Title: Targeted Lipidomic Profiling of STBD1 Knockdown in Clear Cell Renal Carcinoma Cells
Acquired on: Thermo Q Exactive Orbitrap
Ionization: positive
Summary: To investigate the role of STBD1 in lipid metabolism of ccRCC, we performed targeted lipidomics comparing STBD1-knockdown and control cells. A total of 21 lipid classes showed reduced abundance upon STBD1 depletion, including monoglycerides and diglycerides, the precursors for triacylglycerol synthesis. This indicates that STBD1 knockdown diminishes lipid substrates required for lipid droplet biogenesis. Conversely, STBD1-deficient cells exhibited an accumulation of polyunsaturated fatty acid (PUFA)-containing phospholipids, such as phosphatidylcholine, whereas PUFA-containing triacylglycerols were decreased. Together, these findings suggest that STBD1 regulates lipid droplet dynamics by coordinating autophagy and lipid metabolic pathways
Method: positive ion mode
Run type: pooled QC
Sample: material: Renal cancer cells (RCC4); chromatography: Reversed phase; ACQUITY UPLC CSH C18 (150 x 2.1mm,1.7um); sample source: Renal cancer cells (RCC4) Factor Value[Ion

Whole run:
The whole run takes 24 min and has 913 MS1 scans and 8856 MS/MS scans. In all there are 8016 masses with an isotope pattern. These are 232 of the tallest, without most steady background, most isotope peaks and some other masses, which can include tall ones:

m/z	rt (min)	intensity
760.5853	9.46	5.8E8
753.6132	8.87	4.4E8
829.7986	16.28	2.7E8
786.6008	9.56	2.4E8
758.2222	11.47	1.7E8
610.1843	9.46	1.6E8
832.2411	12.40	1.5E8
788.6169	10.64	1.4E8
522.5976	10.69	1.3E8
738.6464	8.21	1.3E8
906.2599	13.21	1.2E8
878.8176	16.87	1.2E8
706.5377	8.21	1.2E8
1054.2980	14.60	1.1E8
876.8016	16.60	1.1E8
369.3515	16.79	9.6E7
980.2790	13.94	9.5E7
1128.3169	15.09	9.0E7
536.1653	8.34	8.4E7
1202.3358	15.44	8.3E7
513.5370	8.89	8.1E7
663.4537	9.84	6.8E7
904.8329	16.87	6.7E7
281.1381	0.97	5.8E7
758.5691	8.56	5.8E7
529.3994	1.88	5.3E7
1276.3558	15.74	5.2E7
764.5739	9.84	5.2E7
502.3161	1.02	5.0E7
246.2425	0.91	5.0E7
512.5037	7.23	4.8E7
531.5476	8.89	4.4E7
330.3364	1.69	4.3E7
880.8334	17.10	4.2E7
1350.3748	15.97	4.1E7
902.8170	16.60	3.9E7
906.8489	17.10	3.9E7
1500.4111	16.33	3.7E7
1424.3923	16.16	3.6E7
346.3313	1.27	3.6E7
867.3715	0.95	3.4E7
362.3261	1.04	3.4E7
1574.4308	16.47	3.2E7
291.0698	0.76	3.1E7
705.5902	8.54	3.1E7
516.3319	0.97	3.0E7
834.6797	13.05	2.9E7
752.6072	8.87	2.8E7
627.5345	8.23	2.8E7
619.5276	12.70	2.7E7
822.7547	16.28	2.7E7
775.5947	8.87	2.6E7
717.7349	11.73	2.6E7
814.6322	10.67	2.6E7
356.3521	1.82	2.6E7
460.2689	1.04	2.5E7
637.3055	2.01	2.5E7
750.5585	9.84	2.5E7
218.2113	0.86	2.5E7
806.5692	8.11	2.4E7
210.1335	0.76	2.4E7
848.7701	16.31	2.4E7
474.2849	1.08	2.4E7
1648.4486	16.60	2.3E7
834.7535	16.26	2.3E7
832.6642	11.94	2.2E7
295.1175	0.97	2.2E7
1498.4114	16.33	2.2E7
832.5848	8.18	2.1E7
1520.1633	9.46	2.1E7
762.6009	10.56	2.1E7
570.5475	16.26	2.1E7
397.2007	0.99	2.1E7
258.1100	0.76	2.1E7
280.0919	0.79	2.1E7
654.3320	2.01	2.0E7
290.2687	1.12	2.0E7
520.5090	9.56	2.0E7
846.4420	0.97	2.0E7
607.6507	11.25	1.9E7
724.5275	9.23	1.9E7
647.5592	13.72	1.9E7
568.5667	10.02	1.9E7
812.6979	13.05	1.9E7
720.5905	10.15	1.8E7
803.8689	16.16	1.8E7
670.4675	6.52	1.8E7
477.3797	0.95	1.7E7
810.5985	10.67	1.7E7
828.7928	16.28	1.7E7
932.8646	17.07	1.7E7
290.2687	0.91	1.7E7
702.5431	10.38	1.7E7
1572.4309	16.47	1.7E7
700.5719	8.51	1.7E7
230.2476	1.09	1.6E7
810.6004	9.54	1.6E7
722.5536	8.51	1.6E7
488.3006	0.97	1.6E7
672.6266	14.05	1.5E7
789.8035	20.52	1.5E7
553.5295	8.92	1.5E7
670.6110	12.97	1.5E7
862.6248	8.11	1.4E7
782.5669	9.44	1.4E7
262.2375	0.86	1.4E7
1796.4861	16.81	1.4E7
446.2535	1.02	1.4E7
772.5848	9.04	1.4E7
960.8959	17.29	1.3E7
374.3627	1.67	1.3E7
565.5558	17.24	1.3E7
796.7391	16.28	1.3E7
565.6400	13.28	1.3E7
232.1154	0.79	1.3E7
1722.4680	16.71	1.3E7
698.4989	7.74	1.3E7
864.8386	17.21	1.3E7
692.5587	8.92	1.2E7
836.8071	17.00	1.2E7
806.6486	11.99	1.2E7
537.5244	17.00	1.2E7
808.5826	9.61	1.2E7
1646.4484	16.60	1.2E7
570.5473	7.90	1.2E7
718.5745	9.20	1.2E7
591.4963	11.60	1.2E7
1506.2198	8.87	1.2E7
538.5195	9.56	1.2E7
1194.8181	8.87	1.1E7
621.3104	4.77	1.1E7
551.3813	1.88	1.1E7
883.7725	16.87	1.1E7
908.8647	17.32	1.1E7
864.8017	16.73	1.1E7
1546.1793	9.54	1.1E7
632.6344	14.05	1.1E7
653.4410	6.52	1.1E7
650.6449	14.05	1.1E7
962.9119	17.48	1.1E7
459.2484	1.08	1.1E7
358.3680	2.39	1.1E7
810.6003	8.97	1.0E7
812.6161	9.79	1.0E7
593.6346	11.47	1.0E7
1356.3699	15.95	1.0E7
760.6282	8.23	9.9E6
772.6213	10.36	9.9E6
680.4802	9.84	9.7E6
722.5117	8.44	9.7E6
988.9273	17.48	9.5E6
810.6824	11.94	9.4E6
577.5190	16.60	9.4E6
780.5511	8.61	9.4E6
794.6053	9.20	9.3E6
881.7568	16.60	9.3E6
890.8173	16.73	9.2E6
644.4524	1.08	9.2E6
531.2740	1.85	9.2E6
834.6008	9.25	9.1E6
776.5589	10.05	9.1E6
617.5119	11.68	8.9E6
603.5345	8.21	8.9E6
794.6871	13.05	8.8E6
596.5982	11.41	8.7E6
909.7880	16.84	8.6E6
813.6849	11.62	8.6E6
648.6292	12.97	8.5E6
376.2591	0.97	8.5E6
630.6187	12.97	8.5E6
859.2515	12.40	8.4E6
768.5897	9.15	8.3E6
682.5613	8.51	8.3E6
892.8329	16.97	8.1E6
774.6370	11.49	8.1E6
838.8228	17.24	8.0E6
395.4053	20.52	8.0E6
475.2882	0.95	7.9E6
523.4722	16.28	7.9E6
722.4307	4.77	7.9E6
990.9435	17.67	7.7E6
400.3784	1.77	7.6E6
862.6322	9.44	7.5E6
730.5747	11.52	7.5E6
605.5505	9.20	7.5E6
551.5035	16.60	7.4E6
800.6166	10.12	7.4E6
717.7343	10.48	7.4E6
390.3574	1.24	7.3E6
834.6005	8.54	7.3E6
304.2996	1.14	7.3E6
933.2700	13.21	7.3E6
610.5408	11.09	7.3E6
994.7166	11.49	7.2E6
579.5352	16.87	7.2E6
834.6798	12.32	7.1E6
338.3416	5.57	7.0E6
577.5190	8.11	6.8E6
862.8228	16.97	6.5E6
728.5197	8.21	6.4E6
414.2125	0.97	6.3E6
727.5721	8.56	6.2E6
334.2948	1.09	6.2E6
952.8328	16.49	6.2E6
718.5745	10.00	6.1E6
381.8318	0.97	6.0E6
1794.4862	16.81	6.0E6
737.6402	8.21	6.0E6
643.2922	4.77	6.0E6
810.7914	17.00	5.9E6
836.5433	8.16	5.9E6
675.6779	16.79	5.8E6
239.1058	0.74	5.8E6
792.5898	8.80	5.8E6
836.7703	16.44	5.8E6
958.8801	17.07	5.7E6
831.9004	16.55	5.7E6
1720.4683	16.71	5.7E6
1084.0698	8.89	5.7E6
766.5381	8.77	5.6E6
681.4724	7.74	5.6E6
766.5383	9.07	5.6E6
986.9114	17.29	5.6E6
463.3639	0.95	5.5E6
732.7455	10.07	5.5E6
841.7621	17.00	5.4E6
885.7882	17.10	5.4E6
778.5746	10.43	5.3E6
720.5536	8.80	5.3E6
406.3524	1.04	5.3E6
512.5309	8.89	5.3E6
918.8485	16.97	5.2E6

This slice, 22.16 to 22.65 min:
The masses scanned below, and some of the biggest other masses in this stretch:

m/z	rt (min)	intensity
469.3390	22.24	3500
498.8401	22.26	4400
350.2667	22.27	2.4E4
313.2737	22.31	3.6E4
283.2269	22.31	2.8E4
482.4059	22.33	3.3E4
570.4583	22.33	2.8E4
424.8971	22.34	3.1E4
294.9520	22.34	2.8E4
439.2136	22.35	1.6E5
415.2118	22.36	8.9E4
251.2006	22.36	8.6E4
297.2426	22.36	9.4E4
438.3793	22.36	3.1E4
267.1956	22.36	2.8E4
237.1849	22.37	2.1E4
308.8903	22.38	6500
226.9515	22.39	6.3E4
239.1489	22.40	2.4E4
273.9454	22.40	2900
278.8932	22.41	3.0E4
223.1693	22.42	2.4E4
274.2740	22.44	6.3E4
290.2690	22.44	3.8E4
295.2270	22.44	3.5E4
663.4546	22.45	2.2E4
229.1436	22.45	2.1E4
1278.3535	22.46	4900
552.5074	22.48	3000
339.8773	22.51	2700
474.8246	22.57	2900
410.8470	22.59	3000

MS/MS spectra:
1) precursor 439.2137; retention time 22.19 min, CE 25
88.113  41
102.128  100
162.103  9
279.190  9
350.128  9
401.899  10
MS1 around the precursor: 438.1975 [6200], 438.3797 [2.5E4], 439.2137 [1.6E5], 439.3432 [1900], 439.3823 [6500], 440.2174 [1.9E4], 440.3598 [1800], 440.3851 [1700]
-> Small ions: 162.103 C9H12N3+, 102.128 C6H16N+, 88.113 C5H14N+. Formula: undetermined. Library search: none.

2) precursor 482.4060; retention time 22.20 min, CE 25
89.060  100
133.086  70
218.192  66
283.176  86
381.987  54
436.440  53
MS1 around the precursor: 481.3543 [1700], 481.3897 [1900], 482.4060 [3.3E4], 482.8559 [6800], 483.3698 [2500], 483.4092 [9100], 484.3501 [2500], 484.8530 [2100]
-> Composition C25H56NO7+; not identified further. Class: Organooxygen compounds. This scan alone may not settle the call.
Annotated peaks:
- 283.176 = C12H27O7+ loss of C13H29N
- 218.192 = C15H24N+

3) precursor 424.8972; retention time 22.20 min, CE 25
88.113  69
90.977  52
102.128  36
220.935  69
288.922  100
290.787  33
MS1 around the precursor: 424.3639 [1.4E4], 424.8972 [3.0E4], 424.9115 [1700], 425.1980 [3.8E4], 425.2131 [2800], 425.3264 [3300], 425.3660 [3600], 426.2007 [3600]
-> Likely inorganic or metal-containing ion. The spectrum may be mixed.

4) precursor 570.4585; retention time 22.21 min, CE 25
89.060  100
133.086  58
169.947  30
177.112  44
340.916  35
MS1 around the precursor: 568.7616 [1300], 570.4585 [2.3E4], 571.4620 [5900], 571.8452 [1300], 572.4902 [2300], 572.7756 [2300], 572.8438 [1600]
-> Tentative composition C29H64NO9+.
Annotated peaks:
- 133.086 = C6H13O3+
- 89.060 = C4H9O2+

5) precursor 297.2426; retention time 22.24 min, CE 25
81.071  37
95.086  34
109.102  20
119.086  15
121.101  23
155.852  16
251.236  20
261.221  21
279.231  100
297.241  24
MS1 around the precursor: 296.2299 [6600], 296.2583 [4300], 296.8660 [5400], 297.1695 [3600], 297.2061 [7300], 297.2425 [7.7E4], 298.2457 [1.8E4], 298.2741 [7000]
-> Composition C18H33O3+; not identified further.

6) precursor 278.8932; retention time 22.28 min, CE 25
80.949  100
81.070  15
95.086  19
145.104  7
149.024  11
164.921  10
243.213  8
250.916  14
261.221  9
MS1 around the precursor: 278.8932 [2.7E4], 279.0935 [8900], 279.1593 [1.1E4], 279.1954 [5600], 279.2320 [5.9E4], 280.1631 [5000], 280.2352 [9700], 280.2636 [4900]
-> Likely inorganic or metal-containing ion. This scan alone may not settle the call. The spectrum may be mixed.

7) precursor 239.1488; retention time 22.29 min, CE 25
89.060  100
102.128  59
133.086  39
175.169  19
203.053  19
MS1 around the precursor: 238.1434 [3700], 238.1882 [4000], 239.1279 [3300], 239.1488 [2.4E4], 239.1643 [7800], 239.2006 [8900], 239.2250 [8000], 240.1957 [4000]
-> Tentatively pentaethylene glycol, OCCOCCOCCOCCOCCO (C10H22O6, [M+H]+). Class: Organooxygen compounds. The spectrum may be mixed.
Possible structures for C10H22O6 [M+H]+ (probability):
- 0.67 pentaethylene glycol, OCCOCCOCCOCCOCCO
- 0.33 none of these
Annotated peaks:
- 133.086 = C6H13O3+ loss of C4H10O3
- 89.060 = C4H9O2+ loss of C6H14O4

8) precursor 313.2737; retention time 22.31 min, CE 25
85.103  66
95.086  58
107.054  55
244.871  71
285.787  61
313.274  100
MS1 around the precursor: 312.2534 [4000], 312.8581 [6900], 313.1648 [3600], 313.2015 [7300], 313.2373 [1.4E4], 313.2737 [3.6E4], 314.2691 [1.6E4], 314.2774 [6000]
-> Tentative composition C19H37O3+.

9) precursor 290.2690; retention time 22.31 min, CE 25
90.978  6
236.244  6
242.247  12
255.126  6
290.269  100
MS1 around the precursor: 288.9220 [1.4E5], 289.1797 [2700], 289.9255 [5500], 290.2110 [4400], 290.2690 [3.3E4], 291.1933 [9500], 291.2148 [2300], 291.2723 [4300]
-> Tentative composition C16H36NO3+.

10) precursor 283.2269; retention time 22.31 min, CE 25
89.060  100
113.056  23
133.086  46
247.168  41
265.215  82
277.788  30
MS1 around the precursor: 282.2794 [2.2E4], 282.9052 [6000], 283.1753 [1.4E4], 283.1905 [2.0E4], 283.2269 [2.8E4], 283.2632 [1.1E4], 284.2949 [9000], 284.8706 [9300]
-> Composition C17H31O3+; not identified further. This scan alone may not settle the call. The spectrum may be mixed.

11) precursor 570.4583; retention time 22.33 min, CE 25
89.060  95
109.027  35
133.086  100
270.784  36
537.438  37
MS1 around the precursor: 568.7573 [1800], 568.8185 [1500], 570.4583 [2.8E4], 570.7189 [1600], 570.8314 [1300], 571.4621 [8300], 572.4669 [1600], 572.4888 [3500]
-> Ion C29H64NO9+, likely [M+NH4]+ of C29H60O9; structure open. Class: Organooxygen compounds. This scan alone may not settle the call.
Possible structures for C29H60O9 [M+NH4]+ (probability):
- 0.29 CCCCCCCCCCCCCOCCOCCOCCOCCOCCOCCOCCOCCO
- 0.04 CC(C)CCCCCCCCCCOCCOCCOCCOCCOCCOCCOCCOCCO
- 0.03 CCCCCCCCCCCCOCC(C)OCCOCCOCCOCCOCCOCCOCCO
- 0.64 none of these
Annotated peaks:
- 133.086 = C6H13O3+
- 89.060 = C4H9O2+

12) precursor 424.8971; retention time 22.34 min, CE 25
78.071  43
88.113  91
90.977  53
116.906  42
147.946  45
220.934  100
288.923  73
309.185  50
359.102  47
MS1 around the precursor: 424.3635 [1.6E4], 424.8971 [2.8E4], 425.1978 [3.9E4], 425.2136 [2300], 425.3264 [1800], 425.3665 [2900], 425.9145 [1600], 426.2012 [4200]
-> Likely inorganic or metal-containing ion. This scan alone may not settle the call. The spectrum may be mixed.

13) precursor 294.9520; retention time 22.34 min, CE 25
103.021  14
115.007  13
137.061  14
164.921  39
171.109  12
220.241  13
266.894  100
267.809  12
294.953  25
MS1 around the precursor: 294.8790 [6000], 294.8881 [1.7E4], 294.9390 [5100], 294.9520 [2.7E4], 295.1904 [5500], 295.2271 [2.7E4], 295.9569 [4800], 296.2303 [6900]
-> Likely inorganic or metal-containing ion. This scan alone may not settle the call. The spectrum may be mixed.

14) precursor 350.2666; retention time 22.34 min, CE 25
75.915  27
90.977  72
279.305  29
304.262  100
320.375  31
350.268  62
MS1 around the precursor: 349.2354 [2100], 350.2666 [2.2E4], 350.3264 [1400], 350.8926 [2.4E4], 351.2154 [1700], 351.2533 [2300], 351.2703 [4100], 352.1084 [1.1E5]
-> Tentative composition C19H37NNaO3+.

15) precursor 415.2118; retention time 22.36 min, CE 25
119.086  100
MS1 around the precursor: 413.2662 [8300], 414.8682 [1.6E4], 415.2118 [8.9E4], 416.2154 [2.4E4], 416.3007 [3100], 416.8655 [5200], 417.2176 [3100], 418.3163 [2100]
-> Tentative composition C24H31O6+. This scan alone may not settle the call.
Possible structures (probability):
- 0.29 Schizandrin, COc1cc2c(c(OC)c1OC)-c1c(cc(OC)c(OC)c1OC)CC(C)(O)C(C)C2 as [M+H-H2O]+
- 0.06 Dimethyldibenzylidene sorbitol, Cc1ccc(C2OC3COC(c4ccc(C)c(C)c4)OC3C(C(O)CO)O2)cc1C as [M+H]+
- 0.03 CCc1ccc(C2OC3COC(c4ccc(CC)cc4)OC3C(C(O)CO)O2)cc1 as [M+H]+
- 0.62 none of these
Annotated peaks:
- 119.086 = C9H11+

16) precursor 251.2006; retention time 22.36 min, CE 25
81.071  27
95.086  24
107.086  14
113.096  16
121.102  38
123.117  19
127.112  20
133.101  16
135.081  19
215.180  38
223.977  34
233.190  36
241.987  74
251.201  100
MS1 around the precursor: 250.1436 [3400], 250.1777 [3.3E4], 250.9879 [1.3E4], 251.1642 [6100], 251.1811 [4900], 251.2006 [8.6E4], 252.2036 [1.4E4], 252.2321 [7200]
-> Composition C16H27O2+; not identified further.
Annotated peaks:
- 251.201 = precursor
- 233.190 = C16H25O+ loss of H2O
- 215.180 = C16H23+ loss of 2 H2O
- 135.081 = C9H11O+ loss of C7H16O
- 133.101 = C10H13+ loss of C6H14O2
- 127.112 = C8H15O+ loss of C8H12O
- 123.117 = C9H15+ loss of C7H12O2
- 121.102 = C9H13+ loss of C7H14O2
- 113.096 = C7H13O+ loss of C9H14O
- 107.086 = C8H11+ loss of C8H16O2
- 95.086 = C7H11+ loss of C9H16O2
- 81.071 = C6H9+ loss of C10H18O2

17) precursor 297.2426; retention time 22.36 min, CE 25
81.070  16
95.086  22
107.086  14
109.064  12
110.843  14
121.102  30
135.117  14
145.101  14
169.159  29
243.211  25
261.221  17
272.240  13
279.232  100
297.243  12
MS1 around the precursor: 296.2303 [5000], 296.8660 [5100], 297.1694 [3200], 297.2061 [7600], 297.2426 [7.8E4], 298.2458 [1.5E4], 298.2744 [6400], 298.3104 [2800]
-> Composition C18H33O3+; not identified further.
Annotated peaks:
- 297.243 = precursor
- 279.232 = C18H31O2+ loss of H2O
- 243.211 = C18H27+ loss of 3 H2O
- 169.159 = C11H21O+ loss of C7H12O2
- 145.101 = C11H13+
- 135.117 = C10H15+ loss of C8H18O3
- 121.102 = C9H13+ loss of C9H20O3
- 109.064 = C7H9O+ loss of C11H24O2
- 107.086 = C8H11+ loss of C10H22O3
- 95.086 = C7H11+
- 81.070 = C6H9+

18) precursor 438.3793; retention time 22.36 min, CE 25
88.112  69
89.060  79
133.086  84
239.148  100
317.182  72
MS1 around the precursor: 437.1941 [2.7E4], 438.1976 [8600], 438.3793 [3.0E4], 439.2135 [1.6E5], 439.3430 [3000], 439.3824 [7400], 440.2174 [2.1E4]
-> Tentative composition C23H52NO6+.

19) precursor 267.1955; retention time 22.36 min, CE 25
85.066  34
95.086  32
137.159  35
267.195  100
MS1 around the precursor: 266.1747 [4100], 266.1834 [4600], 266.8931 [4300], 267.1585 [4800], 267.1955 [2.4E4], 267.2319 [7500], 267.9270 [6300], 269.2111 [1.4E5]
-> Tentative composition C16H27O3+.
Possible structures for C16H26O3 [M+H]+ (probability):
- 0.12 CC1CCC2C(C)COC3CC4(C)CCC1C32OO4
- 0.06 CC1OCCC1C(=O)OC1CC2CCC1(C)C2(C)C
- 0.05 CC1CCOC1C(=O)OC1CC2CCC1(C)C2(C)C
- 0.77 none of these
Annotated peaks:
- 267.195 = precursor
- 95.086 = C7H11+ loss of C9H16O3
- 85.066 = C5H9O+ loss of C11H18O2

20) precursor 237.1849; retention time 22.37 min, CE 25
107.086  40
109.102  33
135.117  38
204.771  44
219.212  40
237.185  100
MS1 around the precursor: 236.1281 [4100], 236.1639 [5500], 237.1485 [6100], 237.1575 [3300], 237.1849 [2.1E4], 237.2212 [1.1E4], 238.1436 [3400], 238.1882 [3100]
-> Composition C15H25O2+; not identified further. The spectrum may be mixed.
Possible structures for C15H24O2 [M+H]+ (probability):
- 0.23 C=C(C)C1CC=C(C)C(OC(=O)CC(C)C)C1
- 0.08 Myrtenyl isovalerate, CC(C)CC(=O)OCC1=CCC2CC1C2(C)C
- 0.08 C=C(C)C1CC=C(C)C(OC(=O)C(C)CC)C1
- 0.04 CC(C)(C)C(=O)OCC1=CCC2CC1C2(C)C
- 0.57 none of these
Annotated peaks:
- 237.185 = precursor
- 135.117 = C10H15+ loss of C5H10O2
- 109.102 = C8H13+ loss of C7H12O2
- 107.086 = C8H11+ loss of C7H14O2

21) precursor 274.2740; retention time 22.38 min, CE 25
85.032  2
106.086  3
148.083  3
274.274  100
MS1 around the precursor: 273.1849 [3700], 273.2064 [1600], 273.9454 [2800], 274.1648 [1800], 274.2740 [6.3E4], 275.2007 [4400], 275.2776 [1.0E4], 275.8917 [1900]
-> Composition C16H36NO2+; not identified further.

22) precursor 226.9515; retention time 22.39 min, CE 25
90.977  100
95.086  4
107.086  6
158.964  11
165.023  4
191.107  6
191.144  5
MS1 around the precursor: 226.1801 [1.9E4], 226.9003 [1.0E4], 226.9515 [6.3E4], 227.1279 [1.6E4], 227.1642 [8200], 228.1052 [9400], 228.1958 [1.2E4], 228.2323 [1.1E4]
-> Likely salt cluster ion.

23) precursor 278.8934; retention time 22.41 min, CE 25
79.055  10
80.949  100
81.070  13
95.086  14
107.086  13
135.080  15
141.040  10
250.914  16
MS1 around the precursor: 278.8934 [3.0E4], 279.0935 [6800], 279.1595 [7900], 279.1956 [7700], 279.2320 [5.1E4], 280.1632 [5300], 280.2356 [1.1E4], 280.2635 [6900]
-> Likely inorganic or metal-containing ion. The spectrum may be mixed.

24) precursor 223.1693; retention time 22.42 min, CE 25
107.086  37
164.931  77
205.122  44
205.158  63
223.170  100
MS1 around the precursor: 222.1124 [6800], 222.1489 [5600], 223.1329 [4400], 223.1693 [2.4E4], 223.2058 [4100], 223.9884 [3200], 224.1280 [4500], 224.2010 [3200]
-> Tentative composition C14H23O2+.

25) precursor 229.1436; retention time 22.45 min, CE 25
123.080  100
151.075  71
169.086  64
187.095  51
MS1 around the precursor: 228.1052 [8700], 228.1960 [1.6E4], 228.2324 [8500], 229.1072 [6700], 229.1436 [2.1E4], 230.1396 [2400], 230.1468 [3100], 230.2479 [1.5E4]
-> Ion C12H21O4+, likely [M+H]+ of C12H20O4; structure open.
Annotated peaks:
- 169.086 = C9H13O3+ loss of C3H8O
- 123.080 = C8H11O+ loss of C4H10O3

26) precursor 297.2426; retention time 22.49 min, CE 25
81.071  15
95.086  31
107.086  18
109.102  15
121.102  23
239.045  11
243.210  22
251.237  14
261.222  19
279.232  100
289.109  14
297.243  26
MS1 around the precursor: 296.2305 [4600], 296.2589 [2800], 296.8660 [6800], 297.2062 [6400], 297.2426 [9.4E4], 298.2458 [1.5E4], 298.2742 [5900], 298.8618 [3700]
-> Composition C18H33O3+; not identified further.
Annotated peaks:
- 297.243 = precursor
- 279.232 = C18H31O2+ loss of H2O
- 261.222 = C18H29O+ loss of 2 H2O
- 251.237 = C17H31O+ loss of CH2O2
- 121.102 = C9H13+ loss of C9H20O3
- 109.102 = C8H13+ loss of C10H20O3
- 107.086 = C8H11+ loss of C10H22O3
- 95.086 = C7H11+
- 81.071 = C6H9+

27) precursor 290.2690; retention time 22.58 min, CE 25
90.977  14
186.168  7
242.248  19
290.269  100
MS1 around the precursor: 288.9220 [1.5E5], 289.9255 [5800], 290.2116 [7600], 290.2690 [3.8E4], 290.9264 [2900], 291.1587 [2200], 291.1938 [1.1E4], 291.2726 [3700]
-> Composition C16H36NO3+; not identified further.

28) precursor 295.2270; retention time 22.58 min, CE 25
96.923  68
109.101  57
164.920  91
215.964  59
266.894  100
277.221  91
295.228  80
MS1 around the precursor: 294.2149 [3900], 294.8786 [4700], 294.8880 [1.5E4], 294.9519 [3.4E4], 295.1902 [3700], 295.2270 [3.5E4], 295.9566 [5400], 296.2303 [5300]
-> Tentative composition C18H31O3+. This scan alone may not settle the call. Some main peaks are unassigned, so the spectrum may be mixed. The spectrum may be mixed.

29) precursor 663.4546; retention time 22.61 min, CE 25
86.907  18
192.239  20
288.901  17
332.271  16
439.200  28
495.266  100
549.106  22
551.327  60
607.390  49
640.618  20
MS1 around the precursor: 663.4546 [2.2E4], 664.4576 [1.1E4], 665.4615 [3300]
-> Composition C42H64O4P+; not identified further. This scan alone may not settle the call.

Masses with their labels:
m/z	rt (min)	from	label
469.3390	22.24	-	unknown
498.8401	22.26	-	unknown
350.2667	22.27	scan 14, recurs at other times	tentatively C19H37NNaO3+ (perhaps background, or a peak's tail)
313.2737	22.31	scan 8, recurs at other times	tentatively C19H37O3+ (perhaps background, or a peak's tail)
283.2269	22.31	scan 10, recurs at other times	probably C17H31O3+ (the spectrum may be mixed) (perhaps background, or a peak's tail)
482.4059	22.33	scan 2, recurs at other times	probably C25H56NO7+ (perhaps background, or a peak's tail)
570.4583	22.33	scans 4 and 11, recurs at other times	probably C29H60O9 [M+NH4]+ (perhaps background, or a peak's tail)
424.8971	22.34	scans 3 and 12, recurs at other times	probably an inorganic or metal-containing ion (perhaps background, or a peak's tail)
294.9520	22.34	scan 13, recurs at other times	probably an inorganic or metal-containing ion (perhaps background, or a peak's tail)
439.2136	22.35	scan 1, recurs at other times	unknown (perhaps background, or a peak's tail)
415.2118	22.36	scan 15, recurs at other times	tentatively C24H31O6+ (perhaps background, or a peak's tail)
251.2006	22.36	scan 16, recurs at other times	C16H27O2+ (perhaps background, or a peak's tail)
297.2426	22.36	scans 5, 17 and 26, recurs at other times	probably C18H33O3+ (perhaps background, or a peak's tail)
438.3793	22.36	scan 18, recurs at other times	tentatively C23H52NO6+ (perhaps background, or a peak's tail)
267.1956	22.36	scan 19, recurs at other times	tentatively C16H27O3+ (perhaps background, or a peak's tail)
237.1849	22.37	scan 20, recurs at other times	C15H25O2+ (the spectrum may be mixed) (perhaps background, or a peak's tail)
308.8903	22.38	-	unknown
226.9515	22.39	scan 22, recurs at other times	probably a salt cluster ion (perhaps background, or a peak's tail)
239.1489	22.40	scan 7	tentatively pentaethylene glycol, C10H22O6 [M+H]+ (the spectrum may be mixed), usually a lab contaminant
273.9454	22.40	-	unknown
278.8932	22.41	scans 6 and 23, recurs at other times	probably an inorganic or metal-containing ion (perhaps background, or a peak's tail)
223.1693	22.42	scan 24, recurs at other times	tentatively C14H23O2+ (perhaps background, or a peak's tail)
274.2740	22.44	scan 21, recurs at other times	probably C16H36NO2+ (perhaps background, or a peak's tail)
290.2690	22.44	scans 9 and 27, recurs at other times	tentatively C16H36NO3+ (perhaps background, or a peak's tail)
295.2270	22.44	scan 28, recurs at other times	tentatively C18H31O3+ (the spectrum may be mixed) (perhaps background, or a peak's tail)
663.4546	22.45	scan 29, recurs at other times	probably C42H64O4P+ (perhaps background, or a peak's tail)
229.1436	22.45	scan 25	probably C12H20O4 [M+H]+
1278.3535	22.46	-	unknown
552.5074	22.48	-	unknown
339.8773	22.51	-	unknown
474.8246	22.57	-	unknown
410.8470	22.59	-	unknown